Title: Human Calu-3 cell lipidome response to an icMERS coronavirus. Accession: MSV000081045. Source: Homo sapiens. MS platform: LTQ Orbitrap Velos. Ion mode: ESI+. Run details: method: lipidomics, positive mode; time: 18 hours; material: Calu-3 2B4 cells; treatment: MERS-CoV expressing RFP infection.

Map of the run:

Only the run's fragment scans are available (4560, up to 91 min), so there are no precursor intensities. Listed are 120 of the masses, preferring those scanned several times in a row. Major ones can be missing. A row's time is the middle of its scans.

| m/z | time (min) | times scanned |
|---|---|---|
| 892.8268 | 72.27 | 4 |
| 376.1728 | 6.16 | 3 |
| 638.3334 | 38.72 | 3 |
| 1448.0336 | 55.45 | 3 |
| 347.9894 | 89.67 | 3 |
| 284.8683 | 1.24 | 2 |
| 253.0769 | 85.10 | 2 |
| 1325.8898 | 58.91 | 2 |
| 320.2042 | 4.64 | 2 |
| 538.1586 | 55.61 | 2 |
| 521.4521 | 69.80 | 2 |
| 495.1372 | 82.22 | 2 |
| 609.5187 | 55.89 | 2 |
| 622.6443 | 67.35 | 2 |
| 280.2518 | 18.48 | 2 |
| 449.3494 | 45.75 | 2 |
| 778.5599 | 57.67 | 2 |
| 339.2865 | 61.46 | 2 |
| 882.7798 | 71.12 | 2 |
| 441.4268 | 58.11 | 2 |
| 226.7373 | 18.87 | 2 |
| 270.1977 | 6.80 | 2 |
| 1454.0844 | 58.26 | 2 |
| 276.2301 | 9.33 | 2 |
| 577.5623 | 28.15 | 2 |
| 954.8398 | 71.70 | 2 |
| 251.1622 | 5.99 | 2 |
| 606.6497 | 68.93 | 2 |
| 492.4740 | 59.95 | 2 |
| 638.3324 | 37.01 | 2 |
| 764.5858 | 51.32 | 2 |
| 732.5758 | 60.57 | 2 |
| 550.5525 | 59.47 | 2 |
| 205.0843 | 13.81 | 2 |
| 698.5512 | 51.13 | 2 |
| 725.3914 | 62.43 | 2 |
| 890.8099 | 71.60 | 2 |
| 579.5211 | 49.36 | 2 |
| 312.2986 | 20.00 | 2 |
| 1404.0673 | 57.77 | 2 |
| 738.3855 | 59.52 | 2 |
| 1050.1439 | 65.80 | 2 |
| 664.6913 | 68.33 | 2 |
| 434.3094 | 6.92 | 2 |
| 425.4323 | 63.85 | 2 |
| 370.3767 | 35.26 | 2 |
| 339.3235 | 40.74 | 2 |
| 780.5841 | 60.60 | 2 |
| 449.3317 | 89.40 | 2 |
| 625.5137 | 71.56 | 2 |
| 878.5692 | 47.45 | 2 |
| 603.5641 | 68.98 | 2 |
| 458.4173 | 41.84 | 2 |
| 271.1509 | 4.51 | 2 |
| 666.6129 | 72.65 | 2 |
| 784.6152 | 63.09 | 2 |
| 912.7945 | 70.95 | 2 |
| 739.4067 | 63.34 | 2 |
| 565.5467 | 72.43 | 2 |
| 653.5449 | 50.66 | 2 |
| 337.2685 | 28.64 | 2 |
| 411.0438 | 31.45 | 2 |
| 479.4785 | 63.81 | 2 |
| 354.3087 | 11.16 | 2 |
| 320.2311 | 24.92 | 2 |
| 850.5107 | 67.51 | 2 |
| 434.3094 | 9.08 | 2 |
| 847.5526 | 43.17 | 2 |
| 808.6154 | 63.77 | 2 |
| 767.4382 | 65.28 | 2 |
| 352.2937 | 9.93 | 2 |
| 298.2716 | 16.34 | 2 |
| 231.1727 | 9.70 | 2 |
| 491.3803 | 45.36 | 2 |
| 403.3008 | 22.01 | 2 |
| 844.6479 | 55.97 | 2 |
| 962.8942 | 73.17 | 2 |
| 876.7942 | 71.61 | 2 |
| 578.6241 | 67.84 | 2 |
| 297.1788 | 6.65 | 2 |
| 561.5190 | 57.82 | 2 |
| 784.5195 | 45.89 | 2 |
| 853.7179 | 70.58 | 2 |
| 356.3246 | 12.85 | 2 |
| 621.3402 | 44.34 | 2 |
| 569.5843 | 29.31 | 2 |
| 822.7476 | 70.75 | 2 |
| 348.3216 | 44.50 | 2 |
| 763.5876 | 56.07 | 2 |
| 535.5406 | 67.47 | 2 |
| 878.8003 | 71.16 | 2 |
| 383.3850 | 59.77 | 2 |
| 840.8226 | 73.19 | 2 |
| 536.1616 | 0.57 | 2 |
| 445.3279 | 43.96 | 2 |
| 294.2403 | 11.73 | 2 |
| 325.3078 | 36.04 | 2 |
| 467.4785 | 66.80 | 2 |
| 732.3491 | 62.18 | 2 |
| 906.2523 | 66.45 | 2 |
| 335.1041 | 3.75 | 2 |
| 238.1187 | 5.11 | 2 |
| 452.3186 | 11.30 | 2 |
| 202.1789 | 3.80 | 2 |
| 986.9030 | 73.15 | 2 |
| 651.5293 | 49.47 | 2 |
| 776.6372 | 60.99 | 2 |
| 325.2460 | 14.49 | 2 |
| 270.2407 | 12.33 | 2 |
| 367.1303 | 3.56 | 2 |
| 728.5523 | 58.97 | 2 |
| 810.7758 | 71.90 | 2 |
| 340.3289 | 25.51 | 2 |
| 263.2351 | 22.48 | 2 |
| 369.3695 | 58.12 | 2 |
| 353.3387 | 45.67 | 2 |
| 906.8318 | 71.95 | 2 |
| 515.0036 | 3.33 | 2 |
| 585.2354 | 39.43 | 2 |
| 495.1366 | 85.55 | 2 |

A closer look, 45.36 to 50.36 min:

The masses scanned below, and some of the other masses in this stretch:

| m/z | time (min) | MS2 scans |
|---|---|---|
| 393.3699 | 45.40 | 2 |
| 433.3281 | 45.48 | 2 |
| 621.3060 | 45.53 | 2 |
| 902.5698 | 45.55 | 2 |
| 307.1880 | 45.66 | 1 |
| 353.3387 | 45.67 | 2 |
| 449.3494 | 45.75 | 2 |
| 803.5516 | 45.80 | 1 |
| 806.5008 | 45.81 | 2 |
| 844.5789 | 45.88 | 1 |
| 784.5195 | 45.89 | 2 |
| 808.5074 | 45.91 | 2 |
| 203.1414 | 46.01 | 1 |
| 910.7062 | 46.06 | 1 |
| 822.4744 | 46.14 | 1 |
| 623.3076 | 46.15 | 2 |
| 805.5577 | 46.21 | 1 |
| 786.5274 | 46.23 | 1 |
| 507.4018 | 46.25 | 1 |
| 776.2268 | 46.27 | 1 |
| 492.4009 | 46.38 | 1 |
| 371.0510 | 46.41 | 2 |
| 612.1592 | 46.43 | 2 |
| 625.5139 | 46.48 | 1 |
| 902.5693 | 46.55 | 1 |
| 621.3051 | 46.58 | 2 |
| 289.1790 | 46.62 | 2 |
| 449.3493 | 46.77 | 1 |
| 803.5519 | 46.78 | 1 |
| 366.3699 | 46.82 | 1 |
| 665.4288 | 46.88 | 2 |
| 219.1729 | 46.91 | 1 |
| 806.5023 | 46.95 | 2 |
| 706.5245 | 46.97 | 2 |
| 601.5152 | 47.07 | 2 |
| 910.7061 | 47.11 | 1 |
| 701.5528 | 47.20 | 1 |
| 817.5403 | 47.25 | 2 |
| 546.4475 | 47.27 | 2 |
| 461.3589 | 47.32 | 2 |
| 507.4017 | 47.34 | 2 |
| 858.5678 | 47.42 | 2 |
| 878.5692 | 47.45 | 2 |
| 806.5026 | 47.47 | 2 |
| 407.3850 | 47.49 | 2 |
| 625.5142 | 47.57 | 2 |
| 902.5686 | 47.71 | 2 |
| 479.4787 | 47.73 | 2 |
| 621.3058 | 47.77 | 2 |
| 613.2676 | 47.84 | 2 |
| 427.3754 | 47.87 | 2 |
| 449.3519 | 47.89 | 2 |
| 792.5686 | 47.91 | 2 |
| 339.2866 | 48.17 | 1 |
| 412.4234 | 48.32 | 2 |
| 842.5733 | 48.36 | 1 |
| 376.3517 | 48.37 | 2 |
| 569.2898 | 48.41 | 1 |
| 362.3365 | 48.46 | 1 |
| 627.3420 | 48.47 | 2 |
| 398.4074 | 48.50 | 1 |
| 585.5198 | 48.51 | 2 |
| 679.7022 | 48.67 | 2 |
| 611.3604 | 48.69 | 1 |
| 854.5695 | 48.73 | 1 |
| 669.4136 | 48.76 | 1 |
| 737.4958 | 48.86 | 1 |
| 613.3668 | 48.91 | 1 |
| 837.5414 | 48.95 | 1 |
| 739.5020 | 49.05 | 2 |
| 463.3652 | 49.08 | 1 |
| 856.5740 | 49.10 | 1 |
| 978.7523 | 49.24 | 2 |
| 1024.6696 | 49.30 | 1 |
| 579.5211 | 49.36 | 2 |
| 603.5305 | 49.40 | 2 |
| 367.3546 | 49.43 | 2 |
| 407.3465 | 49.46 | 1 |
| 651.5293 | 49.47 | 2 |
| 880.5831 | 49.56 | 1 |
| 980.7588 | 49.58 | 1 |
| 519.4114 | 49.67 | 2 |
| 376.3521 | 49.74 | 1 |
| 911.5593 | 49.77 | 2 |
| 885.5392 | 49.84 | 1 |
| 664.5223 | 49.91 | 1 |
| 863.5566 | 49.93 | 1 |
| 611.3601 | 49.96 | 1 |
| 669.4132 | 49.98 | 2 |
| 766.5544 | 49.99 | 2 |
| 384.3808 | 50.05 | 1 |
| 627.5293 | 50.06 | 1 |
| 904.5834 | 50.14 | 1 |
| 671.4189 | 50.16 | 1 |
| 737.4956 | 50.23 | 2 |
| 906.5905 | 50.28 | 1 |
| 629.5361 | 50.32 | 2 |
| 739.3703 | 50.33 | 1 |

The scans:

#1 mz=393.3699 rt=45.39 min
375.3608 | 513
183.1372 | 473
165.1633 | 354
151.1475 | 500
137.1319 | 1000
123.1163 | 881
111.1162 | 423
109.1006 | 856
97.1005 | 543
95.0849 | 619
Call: Ion formula probably C26H49O2+. Confidence 0.82.
Peak assignments:
- m/z 375.3608 C26H47O+ loss of H2O
- m/z 183.1372 C11H19O2+
- m/z 165.1633 C12H21+
- m/z 151.1475 C11H19+
- m/z 137.1319 C10H17+
- m/z 123.1163 C9H15+
- m/z 111.1162 C8H15+
- m/z 109.1006 C8H13+
- m/z 97.1005 C7H13+
- m/z 95.0849 C7H11+

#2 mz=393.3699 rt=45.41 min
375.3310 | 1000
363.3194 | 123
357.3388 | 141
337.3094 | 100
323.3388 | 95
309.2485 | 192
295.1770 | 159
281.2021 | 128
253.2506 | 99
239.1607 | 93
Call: Ion formula probably C26H49O2+. A better scan would help confirm this. Some main peaks are unassigned, so the spectrum may be mixed.

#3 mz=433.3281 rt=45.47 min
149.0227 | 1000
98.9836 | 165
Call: Ion formula probably C27H45O4+. Confidence 0.58.
Candidates for C27H44O4 [M+H]+, with the chance of each:
- 2-O-decyl 1-O-nonyl benzene-1,2-dicarboxylate, CCCCCCCCCCOC(=O)c1ccccc1C(=O)OCCCCCCCCC, p=16%
- not listed, p=84%
Peak assignments:
- m/z 149.0227 C8H5O3+

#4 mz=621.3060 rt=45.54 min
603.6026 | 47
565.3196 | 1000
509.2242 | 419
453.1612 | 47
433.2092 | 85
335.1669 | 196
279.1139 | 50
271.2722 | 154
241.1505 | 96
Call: C33H51O7P2+; most likely C33H50O7P2 as [M+H]+. No structure assigned. Confidence 0.89. Class: Benzene and substituted derivatives. A better scan would help confirm this.
Candidates for C33H50O7P2 [M+H]+, with the chance of each:
- CC(C)(C)c1ccc(OP2OCC3(CO2)COP(=O)(Oc2ccc(C(C)(C)C)cc2C(C)(C)C)OC3)c(C(C)(C)C)c1, p=29%
- CC(C)(C)c1ccc(OP2(=O)OCC3(CO2)COP(=O)(c2ccc(C(C)(C)C)cc2C(C)(C)C)OC3)c(C(C)(C)C)c1 (in silico), p=3%
- not listed, p=68%
Peak assignments:
- m/z 565.3196 C31H51O5P2+ loss of C2O2
- m/z 279.1139 C15H20O3P+

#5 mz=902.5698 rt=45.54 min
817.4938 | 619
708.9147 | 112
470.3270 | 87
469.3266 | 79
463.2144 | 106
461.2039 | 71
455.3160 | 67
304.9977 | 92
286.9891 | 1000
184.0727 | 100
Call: Ion formula probably C47H85NO13P+. Another ion of the same compound would help confirm this. Confidence 0.64.
Peak assignments:
- m/z 469.3266 C23H50O7P+
- m/z 184.0727 C5H15NO4P+

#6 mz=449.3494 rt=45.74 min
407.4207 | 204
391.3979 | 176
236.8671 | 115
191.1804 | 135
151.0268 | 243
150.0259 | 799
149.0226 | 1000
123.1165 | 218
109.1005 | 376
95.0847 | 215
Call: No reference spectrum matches. No formula scored well. Small ions: 123.1165 C9H15+, 109.1005 C8H13+, 95.0847 C7H11+.

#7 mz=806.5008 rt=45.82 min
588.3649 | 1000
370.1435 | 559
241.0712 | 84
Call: Ion formula probably C48H69N3NaO6+. A better scan would help confirm this. Confidence 0.72.
Candidates for C48H69N3O6 [M+Na]+, with the chance of each:
- Irganox 3114, CC(C)(C)c1cc(Cn2c(=O)n(Cc3cc(C(C)(C)C)c(O)c(C(C)(C)C)c3)c(=O)n(Cc3cc(C(C)(C)C)c(O)c(C(C)(C)C)c3)c2=O)cc(C(C)(C)C)c1O, p=12%
- not listed, p=88%
Peak assignments:
- m/z 370.1435 C24H20NO3+

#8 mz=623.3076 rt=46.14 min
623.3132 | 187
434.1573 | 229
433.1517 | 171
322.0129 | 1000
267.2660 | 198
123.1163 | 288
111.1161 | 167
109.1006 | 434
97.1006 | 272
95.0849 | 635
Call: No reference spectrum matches. No formula scored well. Small ions: 123.1163 C9H15+, 111.1161 C8H15+, 109.1006 C8H13+, 97.1006 C7H13+, 95.0849 C7H11+.

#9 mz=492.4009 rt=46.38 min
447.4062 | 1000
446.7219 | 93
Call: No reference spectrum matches. Ranked ion formulas (unconfirmed): C30H54NO4+, score 0.47.

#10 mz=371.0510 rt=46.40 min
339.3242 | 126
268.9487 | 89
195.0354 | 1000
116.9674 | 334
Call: Reads as metal adduct ion. Confidence 0.78.

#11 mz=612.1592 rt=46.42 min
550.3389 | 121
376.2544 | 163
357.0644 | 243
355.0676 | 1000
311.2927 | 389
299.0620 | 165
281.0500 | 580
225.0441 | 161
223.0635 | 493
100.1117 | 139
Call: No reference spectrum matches. No formula scored well. Small ions: 100.1117 C6H14N+.

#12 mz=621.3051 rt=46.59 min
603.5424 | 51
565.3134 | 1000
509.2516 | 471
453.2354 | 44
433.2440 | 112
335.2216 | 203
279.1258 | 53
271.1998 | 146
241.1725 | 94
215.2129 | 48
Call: Ion formula C33H51O7P2+; adduct and structure open. A better scan would help confirm this. Some main peaks are unassigned, so the spectrum may be mixed.

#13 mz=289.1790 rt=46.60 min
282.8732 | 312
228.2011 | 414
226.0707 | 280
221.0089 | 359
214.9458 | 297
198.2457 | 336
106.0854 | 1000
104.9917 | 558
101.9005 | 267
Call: Ion formula probably C18H25O3+. A better scan would help confirm this.

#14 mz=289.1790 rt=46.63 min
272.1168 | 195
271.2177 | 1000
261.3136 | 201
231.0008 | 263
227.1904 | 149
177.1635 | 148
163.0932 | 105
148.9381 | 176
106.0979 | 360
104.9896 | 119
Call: Ion formula probably C18H25O3+. A better scan would help confirm this. Some main peaks are unassigned, so the spectrum may be mixed.

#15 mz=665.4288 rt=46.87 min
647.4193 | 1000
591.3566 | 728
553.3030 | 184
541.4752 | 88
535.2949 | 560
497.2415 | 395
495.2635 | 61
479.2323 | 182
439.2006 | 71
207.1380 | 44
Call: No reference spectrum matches. Ranked ion formulas (unconfirmed): C43H57N2O4+, score 0.25. Precursor loses H2O to 647.4193.

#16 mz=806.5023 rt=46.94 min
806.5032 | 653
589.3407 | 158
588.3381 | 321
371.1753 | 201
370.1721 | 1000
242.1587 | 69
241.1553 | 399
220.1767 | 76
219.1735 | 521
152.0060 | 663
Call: C48H69N3NaO6+; most likely C48H69N3O6 as [M+Na]+. No structure assigned. Confidence 0.72. Class: Benzene and substituted derivatives.
Peak assignments:
- m/z 806.5032 precursor
- m/z 588.3381 C33H47N3NaO5+
- m/z 370.1721 C18H25N3NaO4+
- m/z 241.1553 C15H22NaO+
- m/z 219.1735 C15H23O+
- m/z 152.0060 C3H3N3NaO3+

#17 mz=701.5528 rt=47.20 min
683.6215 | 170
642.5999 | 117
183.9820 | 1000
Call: Ion formula probably C39H78N2O6P+. A better scan would help confirm this. Some main peaks are unassigned, so the spectrum may be mixed.

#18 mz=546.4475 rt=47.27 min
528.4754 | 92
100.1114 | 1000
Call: Ion formula probably C34H60NO4+. A better scan would help confirm this. Confidence 0.81.
Peak assignments:
- m/z 100.1114 C6H14N+

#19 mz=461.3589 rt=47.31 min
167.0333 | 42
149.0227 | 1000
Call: C29H49O4+; most likely C29H48O4 as [M+H]+. No structure assigned. Confidence 0.96. Class: Benzene and substituted derivatives.
Candidates for C29H48O4 [M+H]+, with the chance of each:
- 1-O-decyl 2-O-undecyl benzene-1,2-dicarboxylate, CCCCCCCCCCCOC(=O)c1ccccc1C(=O)OCCCCCCCCCC, p=25%
- CCCCCCCCCCCCCCOC(=O)c1ccccc1C(=O)OC(C(C)C)C(C)C, p=4%
- 2-O-heptan-2-yl 1-O-tetradecyl benzene-1,2-dicarboxylate, CCCCCCCCCCCCCCOC(=O)c1ccccc1C(=O)OC(C)CCCCC, p=3%
- 1-O-decyl 2-O-(9-methyldecyl) benzene-1,2-dicarboxylate, CCCCCCCCCCOC(=O)c1ccccc1C(=O)OCCCCCCCCC(C)C, p=3%
- not listed, p=65%
Peak assignments:
- m/z 167.0333 C8H7O4+
- m/z 149.0227 C8H5O3+

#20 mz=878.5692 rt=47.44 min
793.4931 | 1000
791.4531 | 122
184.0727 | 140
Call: Ion formula probably C45H85NO13P+. Another ion of the same compound would help confirm this.

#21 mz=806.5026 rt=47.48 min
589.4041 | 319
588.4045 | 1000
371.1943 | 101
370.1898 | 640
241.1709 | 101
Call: C48H69N3NaO6+; most likely C48H69N3O6 as [M+Na]+. No structure assigned. Confidence 0.75. Class: Benzene and substituted derivatives. A better scan would help confirm this.
Peak assignments:
- m/z 588.4045 C38H54NO4+
- m/z 370.1898 C24H24N3O+

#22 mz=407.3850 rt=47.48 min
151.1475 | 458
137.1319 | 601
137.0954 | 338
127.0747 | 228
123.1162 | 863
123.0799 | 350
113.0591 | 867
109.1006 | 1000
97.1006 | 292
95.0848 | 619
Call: Ion formula C27H51O2+; adduct and structure open. Confidence 0.94.
Peak assignments:
- m/z 151.1475 C11H19+
- m/z 137.1319 C10H17+
- m/z 137.0954 C9H13O+
- m/z 127.0747 C7H11O2+
- m/z 123.1162 C9H15+
- m/z 123.0799 C8H11O+
- m/z 113.0591 C6H9O2+
- m/z 109.1006 C8H13+
- m/z 97.1006 C7H13+
- m/z 95.0848 C7H11+

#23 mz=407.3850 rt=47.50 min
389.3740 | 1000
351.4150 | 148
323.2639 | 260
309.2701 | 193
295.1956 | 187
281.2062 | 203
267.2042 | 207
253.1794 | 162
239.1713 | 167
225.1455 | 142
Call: Ion formula C27H51O2+; adduct and structure open. A better scan would help confirm this. Some main peaks are unassigned, so the spectrum may be mixed.

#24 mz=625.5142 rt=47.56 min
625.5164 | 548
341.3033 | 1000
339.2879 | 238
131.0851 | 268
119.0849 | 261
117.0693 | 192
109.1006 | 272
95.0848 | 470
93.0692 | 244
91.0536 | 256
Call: Ion formula probably C41H69O4+.
Peak assignments:
- m/z 625.5164 precursor
- m/z 341.3033 C21H41O3+
- m/z 339.2879 C21H39O3+
- m/z 131.0851 C10H11+
- m/z 119.0849 C9H11+
- m/z 117.0693 C9H9+
- m/z 109.1006 C8H13+
- m/z 95.0848 C7H11+
- m/z 93.0692 C7H9+
- m/z 91.0536 C7H7+

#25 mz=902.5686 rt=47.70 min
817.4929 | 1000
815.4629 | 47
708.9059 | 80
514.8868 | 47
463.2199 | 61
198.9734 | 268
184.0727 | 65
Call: Ion formula probably C47H85NO13P+. Another ion of the same compound would help confirm this.

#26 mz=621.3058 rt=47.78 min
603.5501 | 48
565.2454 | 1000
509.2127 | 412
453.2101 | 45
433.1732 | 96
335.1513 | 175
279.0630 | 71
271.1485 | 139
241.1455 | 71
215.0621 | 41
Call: C33H51O7P2+; most likely C33H50O7P2 as [M+H]+. No structure assigned. Confidence 0.89. Class: Benzene and substituted derivatives. A better scan would help confirm this.
Candidates for C33H50O7P2 [M+H]+, with the chance of each:
- CC(C)(C)c1ccc(OP2OCC3(CO2)COP(=O)(Oc2ccc(C(C)(C)C)cc2C(C)(C)C)OC3)c(C(C)(C)C)c1, p=29%
- CC(C)(C)c1ccc(OP2(=O)OCC3(CO2)COP(=O)(c2ccc(C(C)(C)C)cc2C(C)(C)C)OC3)c(C(C)(C)C)c1 (in silico), p=3%
- not listed, p=68%
Peak assignments:
- m/z 565.2454 C29H43O7P2+ loss of C4H8
- m/z 335.1513 C15H29O4P2+
- m/z 279.0630 C17H11O4+

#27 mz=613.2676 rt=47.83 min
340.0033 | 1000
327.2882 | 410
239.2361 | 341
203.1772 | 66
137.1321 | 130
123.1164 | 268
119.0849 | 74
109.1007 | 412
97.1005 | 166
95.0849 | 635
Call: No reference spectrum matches. No formula scored well. Small ions: 137.1321 C10H17+, 123.1164 C9H15+, 119.0849 C9H11+, 109.1007 C8H13+, 97.1005 C7H13+, 95.0849 C7H11+.

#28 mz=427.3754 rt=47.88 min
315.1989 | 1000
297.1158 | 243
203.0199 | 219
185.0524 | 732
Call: Ion formula C26H51O4+; adduct and structure open. A better scan would help confirm this. Some main peaks are unassigned, so the spectrum may be mixed.

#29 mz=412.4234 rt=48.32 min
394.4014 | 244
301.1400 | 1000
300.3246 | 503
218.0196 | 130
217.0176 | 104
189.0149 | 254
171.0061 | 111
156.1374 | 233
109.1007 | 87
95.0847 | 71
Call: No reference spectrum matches. No formula scored well. Small ions: 109.1007 C8H13+, 95.0847 C7H11+.

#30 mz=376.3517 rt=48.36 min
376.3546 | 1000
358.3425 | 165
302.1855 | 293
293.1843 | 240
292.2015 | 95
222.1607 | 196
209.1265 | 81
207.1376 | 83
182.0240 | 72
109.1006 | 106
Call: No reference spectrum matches. No formula scored well. Precursor loses H2O to 358.3425. Small ions: 109.1006 C8H13+.

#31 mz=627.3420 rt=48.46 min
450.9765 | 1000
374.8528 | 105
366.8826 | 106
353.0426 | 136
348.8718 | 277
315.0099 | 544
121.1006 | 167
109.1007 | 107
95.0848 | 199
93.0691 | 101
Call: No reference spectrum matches. No formula scored well. Small ions: 121.1006 C9H13+, 109.1007 C8H13+, 95.0848 C7H11+, 93.0691 C7H9+.

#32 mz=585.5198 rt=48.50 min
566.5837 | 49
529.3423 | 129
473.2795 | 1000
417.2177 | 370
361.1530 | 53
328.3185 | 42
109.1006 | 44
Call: Ion formula probably C39H69O3+. Another ion of the same compound would help confirm this. Some main peaks are unassigned, so the spectrum may be mixed.

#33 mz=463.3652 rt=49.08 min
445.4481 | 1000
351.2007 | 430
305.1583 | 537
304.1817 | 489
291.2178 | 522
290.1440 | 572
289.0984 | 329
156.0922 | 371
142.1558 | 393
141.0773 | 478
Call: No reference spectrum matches. No formula scored well.

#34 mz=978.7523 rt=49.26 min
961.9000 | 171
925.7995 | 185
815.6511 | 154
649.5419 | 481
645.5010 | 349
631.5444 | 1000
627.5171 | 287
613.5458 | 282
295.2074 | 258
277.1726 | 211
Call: Ion formula probably C57H104NO11+. A better scan would help confirm this.

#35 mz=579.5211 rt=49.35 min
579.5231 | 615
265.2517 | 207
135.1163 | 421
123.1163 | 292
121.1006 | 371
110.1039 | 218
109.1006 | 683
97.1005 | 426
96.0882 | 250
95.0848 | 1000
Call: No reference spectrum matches. Ranked ion formulas (unconfirmed): C39H67N2O+, score 0.11. Small ions: 135.1163 C10H15+, 123.1163 C9H15+, 121.1006 C9H13+, 109.1006 C8H13+, 97.1005 C7H13+, 95.0848 C7H11+.

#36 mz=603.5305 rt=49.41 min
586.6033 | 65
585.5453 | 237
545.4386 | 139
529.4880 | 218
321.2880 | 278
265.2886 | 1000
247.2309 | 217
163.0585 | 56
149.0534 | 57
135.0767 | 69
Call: Ion formula probably C39H71O4+.

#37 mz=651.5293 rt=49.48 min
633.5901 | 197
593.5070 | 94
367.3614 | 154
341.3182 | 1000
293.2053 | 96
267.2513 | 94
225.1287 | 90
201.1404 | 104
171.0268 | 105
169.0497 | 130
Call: C43H71O4+; most likely C43H72O5 as [M+H-H2O]+. No structure assigned. Confidence 0.88. Class: Glycerolipids. A better scan would help confirm this.
Peak assignments:
- m/z 341.3182 C25H41+
- m/z 169.0497 C8H9O4+

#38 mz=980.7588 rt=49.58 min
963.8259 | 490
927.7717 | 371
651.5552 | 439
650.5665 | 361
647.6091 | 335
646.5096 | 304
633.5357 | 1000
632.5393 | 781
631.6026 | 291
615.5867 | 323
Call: Ion formula probably C57H104NO11+. The selected precursor is its M+2 isotope peak.

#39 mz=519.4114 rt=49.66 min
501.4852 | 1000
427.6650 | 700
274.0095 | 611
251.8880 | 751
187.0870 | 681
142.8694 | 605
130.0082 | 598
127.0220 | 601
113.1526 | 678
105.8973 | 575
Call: Ion formula probably C31H55N2O4+. A better scan would help confirm this.

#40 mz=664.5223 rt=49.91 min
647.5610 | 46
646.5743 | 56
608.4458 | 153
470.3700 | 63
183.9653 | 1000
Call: Reads as inorganic or metal-containing ion. Confidence 0.65.

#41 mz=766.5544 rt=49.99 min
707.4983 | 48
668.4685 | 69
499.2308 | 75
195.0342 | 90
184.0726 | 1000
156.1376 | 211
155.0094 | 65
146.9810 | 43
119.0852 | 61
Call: Ion formula probably C40H81NO10P+. A better scan would help confirm this. Confidence 0.70.
Peak assignments:
- m/z 184.0726 C5H15NO4P+
- m/z 156.1376 C9H18NO+
- m/z 155.0094 C3H8O5P+
- m/z 119.0852 C9H11+

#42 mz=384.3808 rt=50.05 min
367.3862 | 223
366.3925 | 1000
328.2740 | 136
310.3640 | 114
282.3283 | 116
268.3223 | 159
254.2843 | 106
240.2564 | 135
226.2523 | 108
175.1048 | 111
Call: Ion formula C24H50NO2+; adduct and structure open.

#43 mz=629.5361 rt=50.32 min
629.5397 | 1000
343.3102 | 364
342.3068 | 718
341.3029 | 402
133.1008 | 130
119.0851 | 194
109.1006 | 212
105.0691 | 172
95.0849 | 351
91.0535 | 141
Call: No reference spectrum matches. No formula scored well. Small ions: 133.1008 C10H13+, 119.0851 C9H11+, 109.1006 C8H13+, 105.0691 C8H9+, 95.0849 C7H11+, 91.0535 C7H7+. Possible markers: 91.0535 (benzyl or tropylium).

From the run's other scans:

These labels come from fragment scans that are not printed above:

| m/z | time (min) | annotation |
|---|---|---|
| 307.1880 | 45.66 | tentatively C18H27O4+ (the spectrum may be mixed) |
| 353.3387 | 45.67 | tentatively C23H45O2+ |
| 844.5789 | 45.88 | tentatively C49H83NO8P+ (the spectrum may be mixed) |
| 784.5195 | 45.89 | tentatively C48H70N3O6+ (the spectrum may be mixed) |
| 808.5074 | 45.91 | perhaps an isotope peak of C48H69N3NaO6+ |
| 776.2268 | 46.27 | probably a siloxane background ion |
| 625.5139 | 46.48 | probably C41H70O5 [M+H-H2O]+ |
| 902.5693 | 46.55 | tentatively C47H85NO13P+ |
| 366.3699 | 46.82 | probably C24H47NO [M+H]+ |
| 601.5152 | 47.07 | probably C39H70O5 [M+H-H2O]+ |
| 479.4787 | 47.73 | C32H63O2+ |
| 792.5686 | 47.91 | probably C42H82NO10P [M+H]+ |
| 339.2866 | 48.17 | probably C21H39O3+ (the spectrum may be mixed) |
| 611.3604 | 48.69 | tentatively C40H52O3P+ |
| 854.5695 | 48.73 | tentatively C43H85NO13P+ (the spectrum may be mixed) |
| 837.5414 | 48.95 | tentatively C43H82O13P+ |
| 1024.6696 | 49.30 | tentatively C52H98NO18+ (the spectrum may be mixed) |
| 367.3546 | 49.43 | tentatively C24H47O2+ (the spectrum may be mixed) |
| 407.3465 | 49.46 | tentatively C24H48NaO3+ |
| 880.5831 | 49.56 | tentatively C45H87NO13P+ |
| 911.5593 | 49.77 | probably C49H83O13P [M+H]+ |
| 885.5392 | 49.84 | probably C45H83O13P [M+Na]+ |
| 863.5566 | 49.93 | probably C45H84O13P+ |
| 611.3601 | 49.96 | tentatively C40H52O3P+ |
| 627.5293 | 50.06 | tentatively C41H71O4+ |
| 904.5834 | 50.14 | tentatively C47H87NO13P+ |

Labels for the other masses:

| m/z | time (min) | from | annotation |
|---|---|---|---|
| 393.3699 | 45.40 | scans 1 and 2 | tentatively C26H49O2+ |
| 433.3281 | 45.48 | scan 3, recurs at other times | tentatively C27H45O4+ (perhaps background, or a peak's tail) |
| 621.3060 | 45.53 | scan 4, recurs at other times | probably C33H50O7P2 [M+H]+ (perhaps background, or a peak's tail) |
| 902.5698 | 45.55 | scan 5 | tentatively C47H85NO13P+ |
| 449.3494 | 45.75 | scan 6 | unlabelled |
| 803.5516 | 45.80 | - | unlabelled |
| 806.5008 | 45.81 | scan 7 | tentatively C48H69N3NaO6+ |
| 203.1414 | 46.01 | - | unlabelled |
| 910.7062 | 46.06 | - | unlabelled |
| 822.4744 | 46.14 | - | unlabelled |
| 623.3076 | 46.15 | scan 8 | unlabelled |
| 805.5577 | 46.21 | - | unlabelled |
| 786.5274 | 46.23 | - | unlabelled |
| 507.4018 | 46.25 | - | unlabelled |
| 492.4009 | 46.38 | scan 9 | unlabelled |
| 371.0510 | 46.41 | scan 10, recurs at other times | probably a metal adduct ion (perhaps background, or a peak's tail) |
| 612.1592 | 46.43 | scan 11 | unlabelled |
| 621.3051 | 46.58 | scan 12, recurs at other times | probably C33H51O7P2+ (the spectrum may be mixed) (perhaps background, or a peak's tail) |
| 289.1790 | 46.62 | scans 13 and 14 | tentatively C18H25O3+ |
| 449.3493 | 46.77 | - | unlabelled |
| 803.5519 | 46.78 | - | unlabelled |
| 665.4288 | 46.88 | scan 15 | unlabelled |
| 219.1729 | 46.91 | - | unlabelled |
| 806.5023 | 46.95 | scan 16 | probably C48H69N3O6 [M+Na]+ |
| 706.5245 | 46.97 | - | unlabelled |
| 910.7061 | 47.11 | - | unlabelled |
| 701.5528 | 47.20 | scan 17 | tentatively C39H78N2O6P+ (the spectrum may be mixed) |
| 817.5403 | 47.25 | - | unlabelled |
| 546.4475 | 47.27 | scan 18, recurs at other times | tentatively C34H60NO4+ (perhaps background, or a peak's tail) |
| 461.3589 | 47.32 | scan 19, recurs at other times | probably C29H48O4 [M+H]+ (perhaps background, or a peak's tail) |
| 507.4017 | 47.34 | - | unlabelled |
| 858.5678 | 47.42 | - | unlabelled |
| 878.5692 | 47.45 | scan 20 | tentatively C45H85NO13P+ |
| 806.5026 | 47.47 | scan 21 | probably C48H69N3O6 [M+Na]+ |
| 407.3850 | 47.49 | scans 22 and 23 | C27H51O2+ |
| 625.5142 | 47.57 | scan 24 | tentatively C41H69O4+ |
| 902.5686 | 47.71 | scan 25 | tentatively C47H85NO13P+ |
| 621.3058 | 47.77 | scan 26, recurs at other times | probably C33H50O7P2 [M+H]+ (perhaps background, or a peak's tail) |
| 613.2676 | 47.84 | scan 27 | unlabelled |
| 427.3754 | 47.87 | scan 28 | probably C26H51O4+ (the spectrum may be mixed) |
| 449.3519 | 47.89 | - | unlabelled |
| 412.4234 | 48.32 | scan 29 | unlabelled |
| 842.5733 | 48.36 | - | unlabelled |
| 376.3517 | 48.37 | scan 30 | unlabelled |
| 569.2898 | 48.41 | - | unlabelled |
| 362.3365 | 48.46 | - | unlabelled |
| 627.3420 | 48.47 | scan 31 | unlabelled |
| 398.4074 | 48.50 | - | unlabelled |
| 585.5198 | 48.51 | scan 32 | tentatively C39H69O3+ (the spectrum may be mixed) |
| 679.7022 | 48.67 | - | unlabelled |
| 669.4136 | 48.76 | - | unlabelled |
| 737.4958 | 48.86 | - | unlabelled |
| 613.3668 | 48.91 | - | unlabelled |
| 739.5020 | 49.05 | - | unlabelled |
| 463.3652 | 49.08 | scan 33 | unlabelled |
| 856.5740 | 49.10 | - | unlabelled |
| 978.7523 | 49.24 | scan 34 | tentatively C57H104NO11+ |
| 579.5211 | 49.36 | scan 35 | unlabelled |
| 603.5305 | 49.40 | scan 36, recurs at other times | tentatively C39H71O4+ (perhaps background, or a peak's tail) |
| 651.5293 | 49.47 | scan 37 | probably C43H72O5 [M+H-H2O]+ |
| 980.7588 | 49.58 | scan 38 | perhaps an isotope peak of C57H104NO11+ |
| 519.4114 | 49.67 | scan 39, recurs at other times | tentatively C31H55N2O4+ (perhaps background, or a peak's tail) |
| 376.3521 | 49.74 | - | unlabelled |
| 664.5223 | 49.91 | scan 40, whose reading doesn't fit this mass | unlabelled |
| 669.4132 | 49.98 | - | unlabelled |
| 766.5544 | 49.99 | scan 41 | tentatively C40H81NO10P+ |
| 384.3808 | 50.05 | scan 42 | probably C24H50NO2+ |
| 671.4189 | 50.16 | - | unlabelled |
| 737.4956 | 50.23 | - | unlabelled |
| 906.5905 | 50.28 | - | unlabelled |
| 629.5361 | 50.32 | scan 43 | unlabelled |
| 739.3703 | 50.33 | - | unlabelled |